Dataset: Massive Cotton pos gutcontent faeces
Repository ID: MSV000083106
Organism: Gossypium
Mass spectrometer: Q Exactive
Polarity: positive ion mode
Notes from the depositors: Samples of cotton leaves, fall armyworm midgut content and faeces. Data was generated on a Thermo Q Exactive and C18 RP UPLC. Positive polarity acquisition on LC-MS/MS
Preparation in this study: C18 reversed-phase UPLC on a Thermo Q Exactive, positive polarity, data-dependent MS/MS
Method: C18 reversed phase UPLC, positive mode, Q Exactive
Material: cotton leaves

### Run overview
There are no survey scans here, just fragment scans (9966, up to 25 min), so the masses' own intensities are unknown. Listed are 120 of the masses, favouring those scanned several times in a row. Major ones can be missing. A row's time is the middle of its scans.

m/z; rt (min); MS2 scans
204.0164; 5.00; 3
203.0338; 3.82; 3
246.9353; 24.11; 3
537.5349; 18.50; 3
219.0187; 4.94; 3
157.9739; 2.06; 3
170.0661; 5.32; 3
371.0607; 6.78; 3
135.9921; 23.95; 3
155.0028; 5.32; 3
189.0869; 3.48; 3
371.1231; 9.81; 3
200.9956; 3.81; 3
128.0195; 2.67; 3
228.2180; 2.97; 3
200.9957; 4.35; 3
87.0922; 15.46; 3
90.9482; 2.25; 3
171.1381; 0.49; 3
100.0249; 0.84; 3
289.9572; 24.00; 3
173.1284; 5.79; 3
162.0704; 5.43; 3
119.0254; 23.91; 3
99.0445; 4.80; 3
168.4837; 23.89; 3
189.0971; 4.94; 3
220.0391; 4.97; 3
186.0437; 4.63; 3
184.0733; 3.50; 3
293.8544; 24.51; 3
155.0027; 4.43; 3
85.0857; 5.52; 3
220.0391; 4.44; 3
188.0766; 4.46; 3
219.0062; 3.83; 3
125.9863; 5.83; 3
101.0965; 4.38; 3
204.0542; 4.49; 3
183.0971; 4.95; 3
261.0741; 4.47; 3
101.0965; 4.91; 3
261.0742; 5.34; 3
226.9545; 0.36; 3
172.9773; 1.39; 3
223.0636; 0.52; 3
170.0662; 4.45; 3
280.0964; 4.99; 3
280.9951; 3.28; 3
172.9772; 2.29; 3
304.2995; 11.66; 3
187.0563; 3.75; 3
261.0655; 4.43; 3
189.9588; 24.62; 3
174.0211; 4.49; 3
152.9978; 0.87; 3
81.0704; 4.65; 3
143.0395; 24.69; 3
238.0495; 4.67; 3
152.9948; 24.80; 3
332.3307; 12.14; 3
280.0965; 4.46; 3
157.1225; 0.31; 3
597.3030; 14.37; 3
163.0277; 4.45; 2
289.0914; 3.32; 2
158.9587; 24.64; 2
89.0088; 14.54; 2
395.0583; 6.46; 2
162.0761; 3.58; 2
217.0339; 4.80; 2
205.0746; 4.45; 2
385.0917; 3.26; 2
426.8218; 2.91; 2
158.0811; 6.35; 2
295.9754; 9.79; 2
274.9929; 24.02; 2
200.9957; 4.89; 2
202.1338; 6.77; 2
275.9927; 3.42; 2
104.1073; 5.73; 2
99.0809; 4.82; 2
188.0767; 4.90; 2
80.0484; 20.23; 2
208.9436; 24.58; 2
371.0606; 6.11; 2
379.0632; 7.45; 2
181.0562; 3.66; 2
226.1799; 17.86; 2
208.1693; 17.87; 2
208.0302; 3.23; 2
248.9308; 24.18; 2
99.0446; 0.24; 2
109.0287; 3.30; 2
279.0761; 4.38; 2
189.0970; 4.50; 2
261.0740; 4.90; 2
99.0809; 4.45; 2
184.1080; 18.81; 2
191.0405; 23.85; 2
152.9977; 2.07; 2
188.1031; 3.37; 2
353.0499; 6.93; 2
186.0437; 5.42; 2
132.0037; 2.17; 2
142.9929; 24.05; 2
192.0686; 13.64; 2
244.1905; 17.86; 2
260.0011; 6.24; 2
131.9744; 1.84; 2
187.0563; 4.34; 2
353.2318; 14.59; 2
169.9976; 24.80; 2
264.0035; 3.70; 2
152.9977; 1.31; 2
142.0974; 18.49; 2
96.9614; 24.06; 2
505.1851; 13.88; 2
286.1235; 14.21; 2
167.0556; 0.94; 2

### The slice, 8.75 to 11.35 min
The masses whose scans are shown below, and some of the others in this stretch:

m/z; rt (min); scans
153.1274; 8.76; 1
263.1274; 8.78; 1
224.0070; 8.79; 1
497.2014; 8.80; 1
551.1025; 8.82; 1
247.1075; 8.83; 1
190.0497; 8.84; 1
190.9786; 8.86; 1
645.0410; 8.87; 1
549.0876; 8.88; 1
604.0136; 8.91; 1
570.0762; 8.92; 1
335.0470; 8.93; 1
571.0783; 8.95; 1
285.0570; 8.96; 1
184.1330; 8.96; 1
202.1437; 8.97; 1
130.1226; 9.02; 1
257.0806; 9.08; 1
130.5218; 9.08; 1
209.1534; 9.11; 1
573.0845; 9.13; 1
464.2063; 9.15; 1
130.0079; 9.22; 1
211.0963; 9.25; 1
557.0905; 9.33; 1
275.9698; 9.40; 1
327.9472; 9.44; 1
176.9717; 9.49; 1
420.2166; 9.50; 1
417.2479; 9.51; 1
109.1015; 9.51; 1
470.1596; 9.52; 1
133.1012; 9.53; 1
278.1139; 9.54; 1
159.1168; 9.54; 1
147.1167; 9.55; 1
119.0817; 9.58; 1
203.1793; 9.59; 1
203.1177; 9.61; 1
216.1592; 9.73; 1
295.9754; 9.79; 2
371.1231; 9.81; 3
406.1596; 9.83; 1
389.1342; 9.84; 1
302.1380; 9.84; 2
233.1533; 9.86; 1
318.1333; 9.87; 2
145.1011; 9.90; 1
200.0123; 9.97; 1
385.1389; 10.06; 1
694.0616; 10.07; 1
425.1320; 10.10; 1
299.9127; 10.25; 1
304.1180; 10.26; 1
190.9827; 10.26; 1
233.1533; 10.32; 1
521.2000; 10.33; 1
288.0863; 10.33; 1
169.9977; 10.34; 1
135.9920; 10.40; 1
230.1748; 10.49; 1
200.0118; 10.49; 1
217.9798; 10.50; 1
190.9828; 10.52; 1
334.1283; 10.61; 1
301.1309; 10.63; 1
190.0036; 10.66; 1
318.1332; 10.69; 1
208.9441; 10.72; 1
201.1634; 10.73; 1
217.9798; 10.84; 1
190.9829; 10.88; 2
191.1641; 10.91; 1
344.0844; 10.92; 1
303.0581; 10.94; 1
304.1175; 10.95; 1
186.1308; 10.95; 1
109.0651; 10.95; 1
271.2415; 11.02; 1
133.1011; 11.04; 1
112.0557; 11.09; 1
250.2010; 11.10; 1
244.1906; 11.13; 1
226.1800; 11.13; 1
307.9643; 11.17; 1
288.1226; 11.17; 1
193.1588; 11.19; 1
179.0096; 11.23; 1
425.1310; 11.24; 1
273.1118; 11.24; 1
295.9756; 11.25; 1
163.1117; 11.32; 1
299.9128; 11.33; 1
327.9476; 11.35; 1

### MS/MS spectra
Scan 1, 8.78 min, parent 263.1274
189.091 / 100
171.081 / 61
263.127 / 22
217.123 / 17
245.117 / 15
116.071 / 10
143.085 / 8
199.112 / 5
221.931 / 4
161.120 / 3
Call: Ion formula C15H19O4+; adduct and structure open. Estimated probability 1.00.
Assigned peaks:
- 263.127 precursor
- 245.117 C15H17O3+ (H2O lost)
- 217.123 C14H17O2+ (CH2O2 lost)
- 199.112 C14H15O+ (CH2O2 + H2O lost)
- 189.091 C12H13O2+ (C3H6O2 lost)
- 171.081 C12H11O+ (C3H8O3 lost)
- 143.085 C11H11+

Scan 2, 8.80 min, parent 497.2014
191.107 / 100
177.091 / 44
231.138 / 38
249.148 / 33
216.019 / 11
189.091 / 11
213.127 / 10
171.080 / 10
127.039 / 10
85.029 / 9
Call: Ion formula C24H33O11+; adduct and structure open. Estimated probability 0.99.
Assigned peaks:
- 249.148 C15H21O3+
- 231.138 C15H19O2+
- 213.127 C15H17O+
- 191.107 C12H15O2+
- 189.091 C12H13O2+
- 177.091 C11H13O2+
- 171.080 C12H11O+
- 127.039 C6H7O3+
- 85.029 C4H5O2+

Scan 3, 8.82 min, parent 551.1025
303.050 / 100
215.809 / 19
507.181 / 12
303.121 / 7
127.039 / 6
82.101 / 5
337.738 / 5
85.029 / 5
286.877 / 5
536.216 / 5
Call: Ion formula C24H23O15+; adduct and structure open. Estimated probability 0.99. Likely class: Flavonoids.
Assigned peaks:
- 303.050 C15H11O7+
- 127.039 C6H7O3+
- 85.029 C4H5O2+
Possible structures (probability):
- 0.15 Quercetin 3-O-malonylglucoside, O=C(O)CC(=O)OCC1OC(Oc2c(-c3ccc(O)c(O)c3)oc3cc(O)cc(O)c3c2=O)C(O)C(O)C1O as [M+H]+
- 0.04 delphinidin 3-O-(6''-O-malonyl)-glucoside, O=C(O)CC(=O)OCC1OC(Oc2cc3c(O)cc(O)cc3[o+]c2-c2cc(O)c(O)c(O)c2)C(O)C(O)C1O as [M]+
- 0.81 none of these

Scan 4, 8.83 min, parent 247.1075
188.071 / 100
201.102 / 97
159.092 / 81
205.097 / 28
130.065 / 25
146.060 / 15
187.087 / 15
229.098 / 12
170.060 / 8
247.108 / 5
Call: N-Acetyltryptophan, C13H14N2O3, [M+H]+, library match (level 2). SMILES CC(O)=NC(Cc1c[nH]c2ccccc12)C(=O)O.
Assigned peaks:
- 247.108 precursor
- 229.098 C13H13N2O2+ (H2O lost)
- 205.097 C11H13N2O2+ (C2H2O lost)
- 201.102 C12H13N2O+ (CH2O2 lost)
- 188.071 C11H10NO2+ from *C(Cc1c[nH]c2ccccc12)C(=O)O
- 187.087 C11H11N2O+ (C2H4O2 lost)
- 170.060 C11H8NO+ (C2H7NO2 lost)
- 159.092 C10H11N2+ tryptophan immonium
- 146.060 C9H8NO+
- 130.065 C9H8N+ indolylmethyl (quinolinium)

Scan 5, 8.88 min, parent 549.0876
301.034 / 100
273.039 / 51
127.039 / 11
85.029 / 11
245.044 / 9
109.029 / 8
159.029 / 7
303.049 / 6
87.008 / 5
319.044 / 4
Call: Ion formula C24H21O15+; adduct and structure open. Estimated probability 0.97.
Assigned peaks:
- 301.034 C15H9O7+
- 273.039 C14H9O6+
- 245.044 C13H9O5+
- 159.029 C6H7O5+
- 127.039 C6H7O3+
- 109.029 C6H5O2+
- 87.008 C3H3O3+
- 85.029 C4H5O2+

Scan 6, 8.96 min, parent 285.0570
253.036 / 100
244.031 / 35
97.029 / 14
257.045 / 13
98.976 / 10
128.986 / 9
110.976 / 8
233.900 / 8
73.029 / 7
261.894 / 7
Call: Likely metal adduct ion. Estimated probability 0.61.

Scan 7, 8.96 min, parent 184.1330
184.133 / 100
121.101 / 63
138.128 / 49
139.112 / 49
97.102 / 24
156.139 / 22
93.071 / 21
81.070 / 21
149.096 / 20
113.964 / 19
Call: Ion formula C10H18NO2+; adduct and structure open. Estimated probability 1.00.
Assigned peaks:
- 184.133 precursor
- 156.139 C9H18NO+ (CO lost)
- 149.096 C10H13O+ (H2O + NH3 lost)
- 139.112 C9H15O+ (CH3NO lost)
- 138.128 C9H16N+ (CH2O2 lost)
- 121.101 C9H13+ (CH5NO2 lost)
- 97.102 C7H13+ (C3H5NO2 lost)
- 93.071 C7H9+ (C3H9NO2 lost)
- 81.070 C6H9+

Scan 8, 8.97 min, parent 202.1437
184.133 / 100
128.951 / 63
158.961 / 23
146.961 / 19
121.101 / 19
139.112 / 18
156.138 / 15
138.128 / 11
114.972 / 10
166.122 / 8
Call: Ion C10H20NO3+, likely [M+H]+ of C10H19NO3; structure open. Estimated probability 0.96.
Assigned peaks:
- 184.133 C10H18NO2+ (H2O lost)
- 166.122 C10H16NO+ (2 H2O lost)
- 156.138 C9H18NO+ (CH2O2 lost)
- 139.112 C9H15O+ (CH5NO2 lost)
- 138.128 C9H16N+ (CH2O2 + H2O lost)
- 121.101 C9H13+
Possible structures for C10H19NO3 [M+H]+ (probability):
- 0.46 10-amino-10-oxodecanoic acid, NC(=O)CCCCCCCCC(=O)O
- 0.54 none of these

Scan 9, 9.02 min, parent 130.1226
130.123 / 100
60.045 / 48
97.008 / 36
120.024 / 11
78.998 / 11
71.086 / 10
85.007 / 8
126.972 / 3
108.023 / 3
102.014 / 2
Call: Ion C7H16NO+, likely [M+H]+ of C7H15NO; structure open.

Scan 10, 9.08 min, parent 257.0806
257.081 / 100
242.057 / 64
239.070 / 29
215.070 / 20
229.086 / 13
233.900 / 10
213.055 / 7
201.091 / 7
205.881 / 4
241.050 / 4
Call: Ion C15H13O4+, likely [M+H]+ of C15H12O4; structure open. Estimated probability 0.74.
Assigned peaks:
- 257.081 precursor
- 242.057 C14H10O4+•
- 241.050 C14H9O4+ (CH4 lost)
- 239.070 C15H11O3+ (H2O lost)
- 229.086 C14H13O3+ (CO lost)
- 215.070 C13H11O3+ (C2H2O lost)
- 213.055 C13H9O3+ (C2H4O lost)
- 201.091 C13H13O2+ (C2O2 lost)

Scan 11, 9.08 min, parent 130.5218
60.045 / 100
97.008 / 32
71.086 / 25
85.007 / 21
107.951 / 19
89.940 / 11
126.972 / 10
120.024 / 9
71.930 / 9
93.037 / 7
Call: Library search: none. No formula scored well.

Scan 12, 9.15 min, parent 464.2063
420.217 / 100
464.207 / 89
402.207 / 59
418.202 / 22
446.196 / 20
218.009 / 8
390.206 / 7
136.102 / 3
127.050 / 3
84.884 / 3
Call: Tentative composition C27H30NO6+. Estimated probability 0.54.
Assigned peaks:
- 464.207 precursor
- 446.196 C27H28NO5+ (H2O lost)
- 420.217 C26H30NO4+ (CO2 lost)
- 418.202 C26H28NO4+ (CH2O2 lost)
- 402.207 C26H28NO3+ (CH2O3 lost)
- 390.206 C25H28NO3+ (C2H2O3 lost)

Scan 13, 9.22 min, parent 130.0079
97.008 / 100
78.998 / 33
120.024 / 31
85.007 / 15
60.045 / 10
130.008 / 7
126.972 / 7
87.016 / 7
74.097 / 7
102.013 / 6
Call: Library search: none. No formula scored well.

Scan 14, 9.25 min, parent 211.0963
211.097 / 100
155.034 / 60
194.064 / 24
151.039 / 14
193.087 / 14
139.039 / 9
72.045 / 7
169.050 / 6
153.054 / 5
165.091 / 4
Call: [M+H]+ of C11H14O4; best candidate, uncertain: phlorisovalerophenone, CC(C)CC(=O)c1c(O)cc(O)cc1O. Estimated probability 0.62. Likely class: Organooxygen compounds.
Assigned peaks:
- 211.097 precursor
- 193.087 C11H13O3+ (H2O lost)
- 169.050 C8H9O4+ (C3H6 lost)
- 165.091 C10H13O2+ (CH2O2 lost)
- 155.034 C7H7O4+ (C4H8 lost)
- 153.054 C8H9O3+ (C3H6O lost)
- 151.039 C8H7O3+ (C3H8O lost)
- 139.039 C7H7O3+ (C4H8O lost)
Possible structures for C11H14O4 [M+H]+ (probability):
- 0.62 phlorisovalerophenone, CC(C)CC(=O)c1c(O)cc(O)cc1O
- 0.10 3-methyl-1-(2,4,6-trihydroxyphenyl)butan-2-one, CC(C)C(=O)Cc1c(O)cc(O)cc1O
- 0.04 2-methylbutanoyl phloroglucinol, CCC(C)C(=O)c1c(O)cc(O)cc1O
- 0.24 none of these

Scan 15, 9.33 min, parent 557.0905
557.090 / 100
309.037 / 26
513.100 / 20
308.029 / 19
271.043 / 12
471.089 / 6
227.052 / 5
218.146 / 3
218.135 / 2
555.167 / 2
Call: Ion C24H22NaO14+, likely [M+Na]+ of C24H22O14; structure open. Estimated probability 0.97. Likely class: Flavonoids.
Assigned peaks:
- 557.090 precursor
- 513.100 C23H22NaO12+ (CO2 lost)
- 309.037 C15H10NaO6+
- 308.029 C15H9NaO6+•
- 271.043 C9H12NaO8+
- 227.052 C8H12NaO6+
Possible structures for C24H22O14 [M+Na]+ (probability):
- 0.49 UNII-Y21Y84KXUM, O=C(O)CC(=O)OCC1OC(Oc2c(-c3ccc(O)cc3)oc3cc(O)cc(O)c3c2=O)C(O)C(O)C1O
- 0.13 O=C(O)CC(=O)OC1C(O)C(CO)OC(Oc2c(-c3ccc(O)cc3)oc3cc(O)cc(O)c3c2=O)C1O
- 0.11 O=C(O)CC(=O)OC1C(CO)OC(Oc2c(-c3ccc(O)cc3)oc3cc(O)cc(O)c3c2=O)C(O)C1O
- 0.27 none of these

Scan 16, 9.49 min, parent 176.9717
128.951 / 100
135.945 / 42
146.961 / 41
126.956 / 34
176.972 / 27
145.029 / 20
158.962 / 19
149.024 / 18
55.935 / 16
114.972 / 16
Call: Likely inorganic or metal-containing ion. Estimated probability 0.80.

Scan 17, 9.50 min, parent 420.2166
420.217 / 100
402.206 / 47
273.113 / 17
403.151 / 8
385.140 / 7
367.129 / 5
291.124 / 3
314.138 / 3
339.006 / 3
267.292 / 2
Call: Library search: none. Candidate ion formulas, none certain: C26H30NO4+, score 0.92. Under C26H30NO4+: peaks explained: 402.206 C26H28NO3+, 314.138 C18H20NO4+, 273.113 C16H17O4+. Losses from the precursor: H2O to 402.206.

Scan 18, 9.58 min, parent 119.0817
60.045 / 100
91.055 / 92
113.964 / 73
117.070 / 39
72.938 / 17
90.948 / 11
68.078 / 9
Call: Possibly a dimer of the ion at 60.045. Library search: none. No formula scored well. By mass alone: 60.045 C2H6NO+.

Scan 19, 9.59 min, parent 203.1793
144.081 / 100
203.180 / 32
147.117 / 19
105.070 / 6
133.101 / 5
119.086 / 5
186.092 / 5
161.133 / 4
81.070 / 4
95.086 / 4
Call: Ion formula C15H23+; adduct and structure open. Much of the strong signal is not assigned to this ion.

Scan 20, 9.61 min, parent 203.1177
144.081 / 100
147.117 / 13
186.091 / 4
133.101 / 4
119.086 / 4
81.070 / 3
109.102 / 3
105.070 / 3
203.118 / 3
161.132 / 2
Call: Ion C12H15N2O+, likely [M+H]+ of C12H14N2O; structure open. Estimated probability 0.93. Likely class: Indoles and derivatives.
Assigned peaks:
- 203.118 precursor
- 186.091 C12H12NO+ (NH3 lost)
- 147.117 C11H15+ (CN2O lost)
- 144.081 C10H10N+ (C2H5NO lost)
Possible structures for C12H14N2O [M+H]+ (probability):
- 0.19 N-Acetyltryptamine, CC(=O)NCCc1c[nH]c2ccccc12
- 0.81 none of these

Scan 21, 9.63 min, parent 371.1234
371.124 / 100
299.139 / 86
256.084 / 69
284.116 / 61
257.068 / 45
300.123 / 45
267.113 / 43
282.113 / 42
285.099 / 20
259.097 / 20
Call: Ion formula C19H19N2O6+; adduct and structure open. Estimated probability 0.95.
Assigned peaks:
- 371.124 precursor
- 300.123 C17H18NO4+ (C2HNO2 lost)
- 299.139 C17H19N2O3+ (C2O3 lost)
- 285.099 C16H15NO4+•
- 284.116 C16H16N2O3+•
- 282.113 C17H16NO3+ (C2H3NO3 lost)
- 267.113 C16H15N2O2+
- 259.097 C15H15O4+
- 257.068 C14H11NO4+•
- 256.084 C14H12N2O3+•

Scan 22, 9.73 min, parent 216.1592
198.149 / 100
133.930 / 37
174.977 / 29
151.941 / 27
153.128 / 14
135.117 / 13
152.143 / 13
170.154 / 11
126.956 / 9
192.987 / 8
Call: Ion C11H22NO3+, likely [M+H]+ of C11H21NO3; structure open. Estimated probability 0.93.
Assigned peaks:
- 198.149 C11H20NO2+ (H2O lost)
- 170.154 C10H20NO+ (CH2O2 lost)
- 153.128 C10H17O+ (CH5NO2 lost)
- 152.143 C10H18N+ (CH2O2 + H2O lost)
- 135.117 C10H15+
Possible structures for C11H21NO3 [M+H]+ (probability):
- 0.12 11-amino-11-oxoundecanoic acid, NC(=O)CCCCCCCCCC(=O)O (in silico)
- 0.88 none of these

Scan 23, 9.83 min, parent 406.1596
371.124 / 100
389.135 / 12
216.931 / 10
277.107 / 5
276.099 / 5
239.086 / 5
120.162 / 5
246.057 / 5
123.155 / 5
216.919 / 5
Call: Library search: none. Candidate ion formulas, none certain: C19H24N3O7+, score 0.47. Losses from the precursor: NH3 to 389.135, H2O + NH3 to 371.124.

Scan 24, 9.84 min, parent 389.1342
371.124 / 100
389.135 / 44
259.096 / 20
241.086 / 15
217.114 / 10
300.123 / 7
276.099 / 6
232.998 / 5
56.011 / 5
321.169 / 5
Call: Tentative composition C19H21N2O7+. Another ion of the same compound would help confirm this. Estimated probability 0.56.
Assigned peaks:
- 389.135 precursor
- 371.124 C19H19N2O6+ (H2O lost)
- 300.123 C17H18NO4+ (C2H3NO3 lost)
- 241.086 C15H13O3+

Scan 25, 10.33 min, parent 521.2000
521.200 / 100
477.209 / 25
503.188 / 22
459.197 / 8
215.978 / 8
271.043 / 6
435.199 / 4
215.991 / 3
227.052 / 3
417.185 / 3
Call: Ion C24H34NaO11+, likely [M+Na]+ of C24H34O11; structure open.

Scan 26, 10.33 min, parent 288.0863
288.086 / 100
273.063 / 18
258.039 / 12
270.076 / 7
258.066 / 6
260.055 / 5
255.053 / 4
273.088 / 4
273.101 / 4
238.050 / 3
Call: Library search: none. No formula scored well. Losses from the precursor: H2O to 270.076, C2H4 to 260.055.

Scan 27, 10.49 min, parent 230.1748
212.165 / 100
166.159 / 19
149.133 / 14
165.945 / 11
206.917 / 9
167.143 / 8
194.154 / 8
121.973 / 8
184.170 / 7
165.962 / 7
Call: Ion C12H24NO3+, likely [M+H]+ of C12H23NO3; structure open. Estimated probability 0.94. Likely class: Fatty Acyls.
Assigned peaks:
- 212.165 C12H22NO2+ (H2O lost)
- 194.154 C12H20NO+ (2 H2O lost)
- 184.170 C11H22NO+ (CH2O2 lost)
- 167.143 C11H19O+ (CH5NO2 lost)
- 166.159 C11H20N+ (CH2O2 + H2O lost)
- 149.133 C11H17+
Possible structures for C12H23NO3 [M+H]+ (probability):
- 0.21 12-amino-12-oxododecanoic acid, NC(=O)CCCCCCCCCCC(=O)O (in silico)
- 0.79 none of these

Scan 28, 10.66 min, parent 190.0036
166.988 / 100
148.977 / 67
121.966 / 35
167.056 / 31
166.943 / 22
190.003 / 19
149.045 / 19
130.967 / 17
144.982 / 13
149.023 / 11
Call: Likely inorganic or metal-containing ion. Estimated probability 0.80.

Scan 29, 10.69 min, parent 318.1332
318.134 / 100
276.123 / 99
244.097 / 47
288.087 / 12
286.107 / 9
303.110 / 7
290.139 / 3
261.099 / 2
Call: Tentative composition C17H20NO5+. Estimated probability 0.58.
Assigned peaks:
- 318.134 precursor
- 288.087 C15H14NO5+ (C2H6 lost)
- 286.107 C16H16NO4+ (CH4O lost)
- 276.123 C15H18NO4+ (C2H2O lost)
- 244.097 C14H14NO3+ (C3H6O2 lost)

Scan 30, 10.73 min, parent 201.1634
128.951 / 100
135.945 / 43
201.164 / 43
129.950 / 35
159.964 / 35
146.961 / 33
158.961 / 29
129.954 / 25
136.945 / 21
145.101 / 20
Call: Likely inorganic or metal-containing ion. Estimated probability 0.80.

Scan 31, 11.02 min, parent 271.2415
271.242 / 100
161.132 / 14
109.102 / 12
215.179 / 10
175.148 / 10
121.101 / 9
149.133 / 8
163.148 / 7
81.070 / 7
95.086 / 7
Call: Ion formula C20H31+; adduct and structure open. Estimated probability 1.00.
Assigned peaks:
- 271.242 precursor
- 215.179 C16H23+ (C4H8 lost)
- 175.148 C13H19+ (C7H12 lost)
- 163.148 C12H19+
- 161.132 C12H17+
- 149.133 C11H17+
- 121.101 C9H13+
- 109.102 C8H13+
- 95.086 C7H11+
- 81.070 C6H9+

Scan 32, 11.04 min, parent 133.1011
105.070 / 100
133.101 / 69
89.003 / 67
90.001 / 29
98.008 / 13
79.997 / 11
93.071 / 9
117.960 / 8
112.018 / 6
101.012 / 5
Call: Ion formula C10H13+; adduct and structure open.

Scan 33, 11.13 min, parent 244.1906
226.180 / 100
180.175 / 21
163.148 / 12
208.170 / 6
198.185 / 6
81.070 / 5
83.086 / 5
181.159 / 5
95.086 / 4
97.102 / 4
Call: Ion C13H26NO3+, likely [M+H]+ of C13H25NO3; structure open. Estimated probability 0.99.
Assigned peaks:
- 226.180 C13H24NO2+ (H2O lost)
- 208.170 C13H22NO+ (2 H2O lost)
- 198.185 C12H24NO+ (CH2O2 lost)
- 181.159 C12H21O+ (CH5NO2 lost)
- 180.175 C12H22N+ (CH2O2 + H2O lost)
- 163.148 C12H19+
- 95.086 C7H11+
- 83.086 C6H11+
- 81.070 C6H9+
Possible structures for C13H25NO3 [M+H]+ (probability):
- 0.21 13-amino-13-oxotridecanoic acid, NC(=O)CCCCCCCCCCCC(=O)O (in silico)
- 0.79 none of these

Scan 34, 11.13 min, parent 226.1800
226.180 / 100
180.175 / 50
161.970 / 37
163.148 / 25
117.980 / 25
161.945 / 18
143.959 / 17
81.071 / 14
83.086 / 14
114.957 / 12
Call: Elutes with scan 33, and together they fit one molecule, C13H25NO3, as [M+H]+ there and [M+H-H2O]+ here. So this ion is probably C13H24NO2+.

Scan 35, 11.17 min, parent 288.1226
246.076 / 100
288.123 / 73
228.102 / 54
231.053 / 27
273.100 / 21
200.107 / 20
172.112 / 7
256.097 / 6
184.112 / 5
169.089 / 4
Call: Ion C16H18NO4+, likely [M+H]+ of C16H17NO4; structure open. Estimated probability 0.83.
Assigned peaks:
- 288.123 precursor
- 273.100 C15H15NO4+•
- 256.097 C15H14NO3+ (CH4O lost)
- 246.076 C13H12NO4+ (C3H6 lost)
- 231.053 C12H9NO4+•
- 228.102 C14H14NO2+ (C2H4O2 lost)
- 200.107 C13H14NO+ (C3H4O3 lost)
- 184.112 C13H14N+
- 172.112 C12H14N+

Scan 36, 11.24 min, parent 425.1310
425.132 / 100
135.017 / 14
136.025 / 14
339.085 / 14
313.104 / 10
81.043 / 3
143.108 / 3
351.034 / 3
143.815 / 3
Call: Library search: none. Candidate ion formulas, none certain: C17H21N4O9+, score 0.10.

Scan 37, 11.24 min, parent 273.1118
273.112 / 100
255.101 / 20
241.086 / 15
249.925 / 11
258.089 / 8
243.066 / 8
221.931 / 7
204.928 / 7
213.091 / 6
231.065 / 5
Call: Ion C16H17O4+, likely [M+H]+ of C16H16O4; structure open. Estimated probability 0.89.
Assigned peaks:
- 273.112 precursor
- 258.089 C15H14O4+•
- 255.101 C16H15O3+ (H2O lost)
- 243.066 C14H11O4+ (C2H6 lost)
- 241.086 C15H13O3+ (CH4O lost)
- 231.065 C13H11O4+ (C3H6 lost)
- 213.091 C14H13O2+ (C2H4O2 lost)

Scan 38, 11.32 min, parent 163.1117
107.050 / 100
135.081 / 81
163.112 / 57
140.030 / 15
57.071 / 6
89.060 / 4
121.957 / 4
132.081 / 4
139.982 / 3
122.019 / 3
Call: Ion formula C11H15O+; adduct and structure open. Estimated probability 1.00.
Assigned peaks:
- 163.112 precursor
- 135.081 C9H11O+ (C2H4 lost)
- 107.050 C7H7O+ (C4H8 lost)
- 57.071 C4H9+
Possible structures for C11H16O2 [M+H-H2O]+ (probability):
- 0.17 1-(4-ethoxyphenyl)propan-1-ol, CCOc1ccc(C(O)CC)cc1
- 0.83 none of these

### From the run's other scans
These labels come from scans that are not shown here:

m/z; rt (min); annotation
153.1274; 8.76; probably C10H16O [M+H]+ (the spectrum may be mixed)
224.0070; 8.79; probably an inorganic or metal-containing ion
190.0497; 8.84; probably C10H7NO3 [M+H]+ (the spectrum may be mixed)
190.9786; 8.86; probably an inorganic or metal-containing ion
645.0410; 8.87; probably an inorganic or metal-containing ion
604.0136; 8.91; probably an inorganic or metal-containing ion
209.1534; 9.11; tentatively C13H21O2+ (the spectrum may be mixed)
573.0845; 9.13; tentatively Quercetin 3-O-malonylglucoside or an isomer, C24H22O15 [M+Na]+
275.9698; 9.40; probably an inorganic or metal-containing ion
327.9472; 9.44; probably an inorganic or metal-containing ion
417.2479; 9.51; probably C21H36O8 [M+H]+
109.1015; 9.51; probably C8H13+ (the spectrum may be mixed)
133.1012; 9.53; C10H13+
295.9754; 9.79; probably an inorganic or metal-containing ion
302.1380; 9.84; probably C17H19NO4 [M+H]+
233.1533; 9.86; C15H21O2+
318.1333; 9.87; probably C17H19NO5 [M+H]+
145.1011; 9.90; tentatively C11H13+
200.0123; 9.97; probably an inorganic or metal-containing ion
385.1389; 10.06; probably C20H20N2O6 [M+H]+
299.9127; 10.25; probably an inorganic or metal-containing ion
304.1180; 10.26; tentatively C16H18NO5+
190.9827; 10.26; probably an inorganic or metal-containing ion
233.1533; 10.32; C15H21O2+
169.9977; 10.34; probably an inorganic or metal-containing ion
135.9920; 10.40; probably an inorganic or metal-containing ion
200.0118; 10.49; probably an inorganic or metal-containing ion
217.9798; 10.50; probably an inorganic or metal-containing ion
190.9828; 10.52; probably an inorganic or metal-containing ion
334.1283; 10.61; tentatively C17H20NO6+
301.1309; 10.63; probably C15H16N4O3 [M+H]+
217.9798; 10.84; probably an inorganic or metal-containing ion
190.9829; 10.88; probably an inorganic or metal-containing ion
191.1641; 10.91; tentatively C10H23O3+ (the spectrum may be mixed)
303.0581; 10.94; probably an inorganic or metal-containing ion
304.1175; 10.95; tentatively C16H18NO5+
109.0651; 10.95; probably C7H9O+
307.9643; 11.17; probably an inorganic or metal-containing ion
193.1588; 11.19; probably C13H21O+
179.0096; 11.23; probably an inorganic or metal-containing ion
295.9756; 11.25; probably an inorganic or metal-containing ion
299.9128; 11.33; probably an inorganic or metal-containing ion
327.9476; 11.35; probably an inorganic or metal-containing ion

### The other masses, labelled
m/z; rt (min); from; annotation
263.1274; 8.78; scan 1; C15H19O4+
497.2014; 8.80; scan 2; C24H33O11+
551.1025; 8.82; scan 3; C24H23O15+
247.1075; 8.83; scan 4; putatively N-Acetyltryptophan, C13H14N2O3 [M+H]+
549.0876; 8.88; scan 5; C24H21O15+
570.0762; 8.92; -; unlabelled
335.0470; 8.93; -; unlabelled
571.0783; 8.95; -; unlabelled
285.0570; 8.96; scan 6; probably a metal adduct ion
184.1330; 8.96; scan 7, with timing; probably [M+H-H2O]+ of the molecule that gives 202.1437 (C10H19NO3)
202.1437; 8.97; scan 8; probably C10H19NO3 [M+H]+
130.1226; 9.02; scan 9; probably C7H15NO [M+H]+
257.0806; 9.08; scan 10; probably C15H12O4 [M+H]+
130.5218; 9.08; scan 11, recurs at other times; unlabelled (perhaps background, or a peak's tail)
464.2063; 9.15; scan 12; tentatively C27H30NO6+
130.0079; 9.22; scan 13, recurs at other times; unlabelled (perhaps background, or a peak's tail)
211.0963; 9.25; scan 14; tentatively phlorisovalerophenone, C11H14O4 [M+H]+
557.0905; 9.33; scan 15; probably C24H22O14 [M+Na]+
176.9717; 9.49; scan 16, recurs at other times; probably an inorganic or metal-containing ion (perhaps background, or a peak's tail)
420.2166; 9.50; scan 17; unlabelled
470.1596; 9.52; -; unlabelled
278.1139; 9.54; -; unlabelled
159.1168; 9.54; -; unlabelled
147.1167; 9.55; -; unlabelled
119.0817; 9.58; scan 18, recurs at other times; unlabelled (perhaps background, or a peak's tail)
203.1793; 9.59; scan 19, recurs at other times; probably C15H23+ (the spectrum may be mixed) (perhaps background, or a peak's tail)
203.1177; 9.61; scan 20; probably C12H14N2O [M+H]+
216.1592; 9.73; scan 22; probably C11H21NO3 [M+H]+
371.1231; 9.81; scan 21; C19H19N2O6+
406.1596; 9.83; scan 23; unlabelled
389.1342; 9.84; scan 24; tentatively C19H21N2O7+
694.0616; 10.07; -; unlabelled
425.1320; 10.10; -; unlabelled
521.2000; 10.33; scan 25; probably C24H34O11 [M+Na]+
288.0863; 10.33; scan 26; unlabelled
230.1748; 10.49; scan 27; probably C12H23NO3 [M+H]+
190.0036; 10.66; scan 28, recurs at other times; probably an inorganic or metal-containing ion (perhaps background, or a peak's tail)
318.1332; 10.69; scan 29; tentatively C17H20NO5+
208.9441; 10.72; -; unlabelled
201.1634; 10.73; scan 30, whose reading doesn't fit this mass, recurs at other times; unlabelled (perhaps background, or a peak's tail)
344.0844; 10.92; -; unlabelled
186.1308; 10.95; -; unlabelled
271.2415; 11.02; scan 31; C20H31+
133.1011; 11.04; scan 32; probably C10H13+
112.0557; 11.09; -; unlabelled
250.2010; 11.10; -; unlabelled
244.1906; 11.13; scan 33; probably C13H25NO3 [M+H]+
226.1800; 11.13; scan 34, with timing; probably [M+H-H2O]+ of the molecule that gives 244.1906 (C13H25NO3)
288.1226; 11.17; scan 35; probably C16H17NO4 [M+H]+
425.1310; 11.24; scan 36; unlabelled
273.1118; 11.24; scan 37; probably C16H16O4 [M+H]+
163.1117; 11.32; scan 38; C11H15O+

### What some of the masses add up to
- At 8.97 min, 2 masses probably come from one molecule, C10H19NO3: 202.1437 [M+H]+ and 184.1330 [M+H-H2O]+.
- At 11.13 min, 2 masses probably come from one molecule, C13H25NO3: 244.1906 [M+H]+ and 226.1800 [M+H-H2O]+.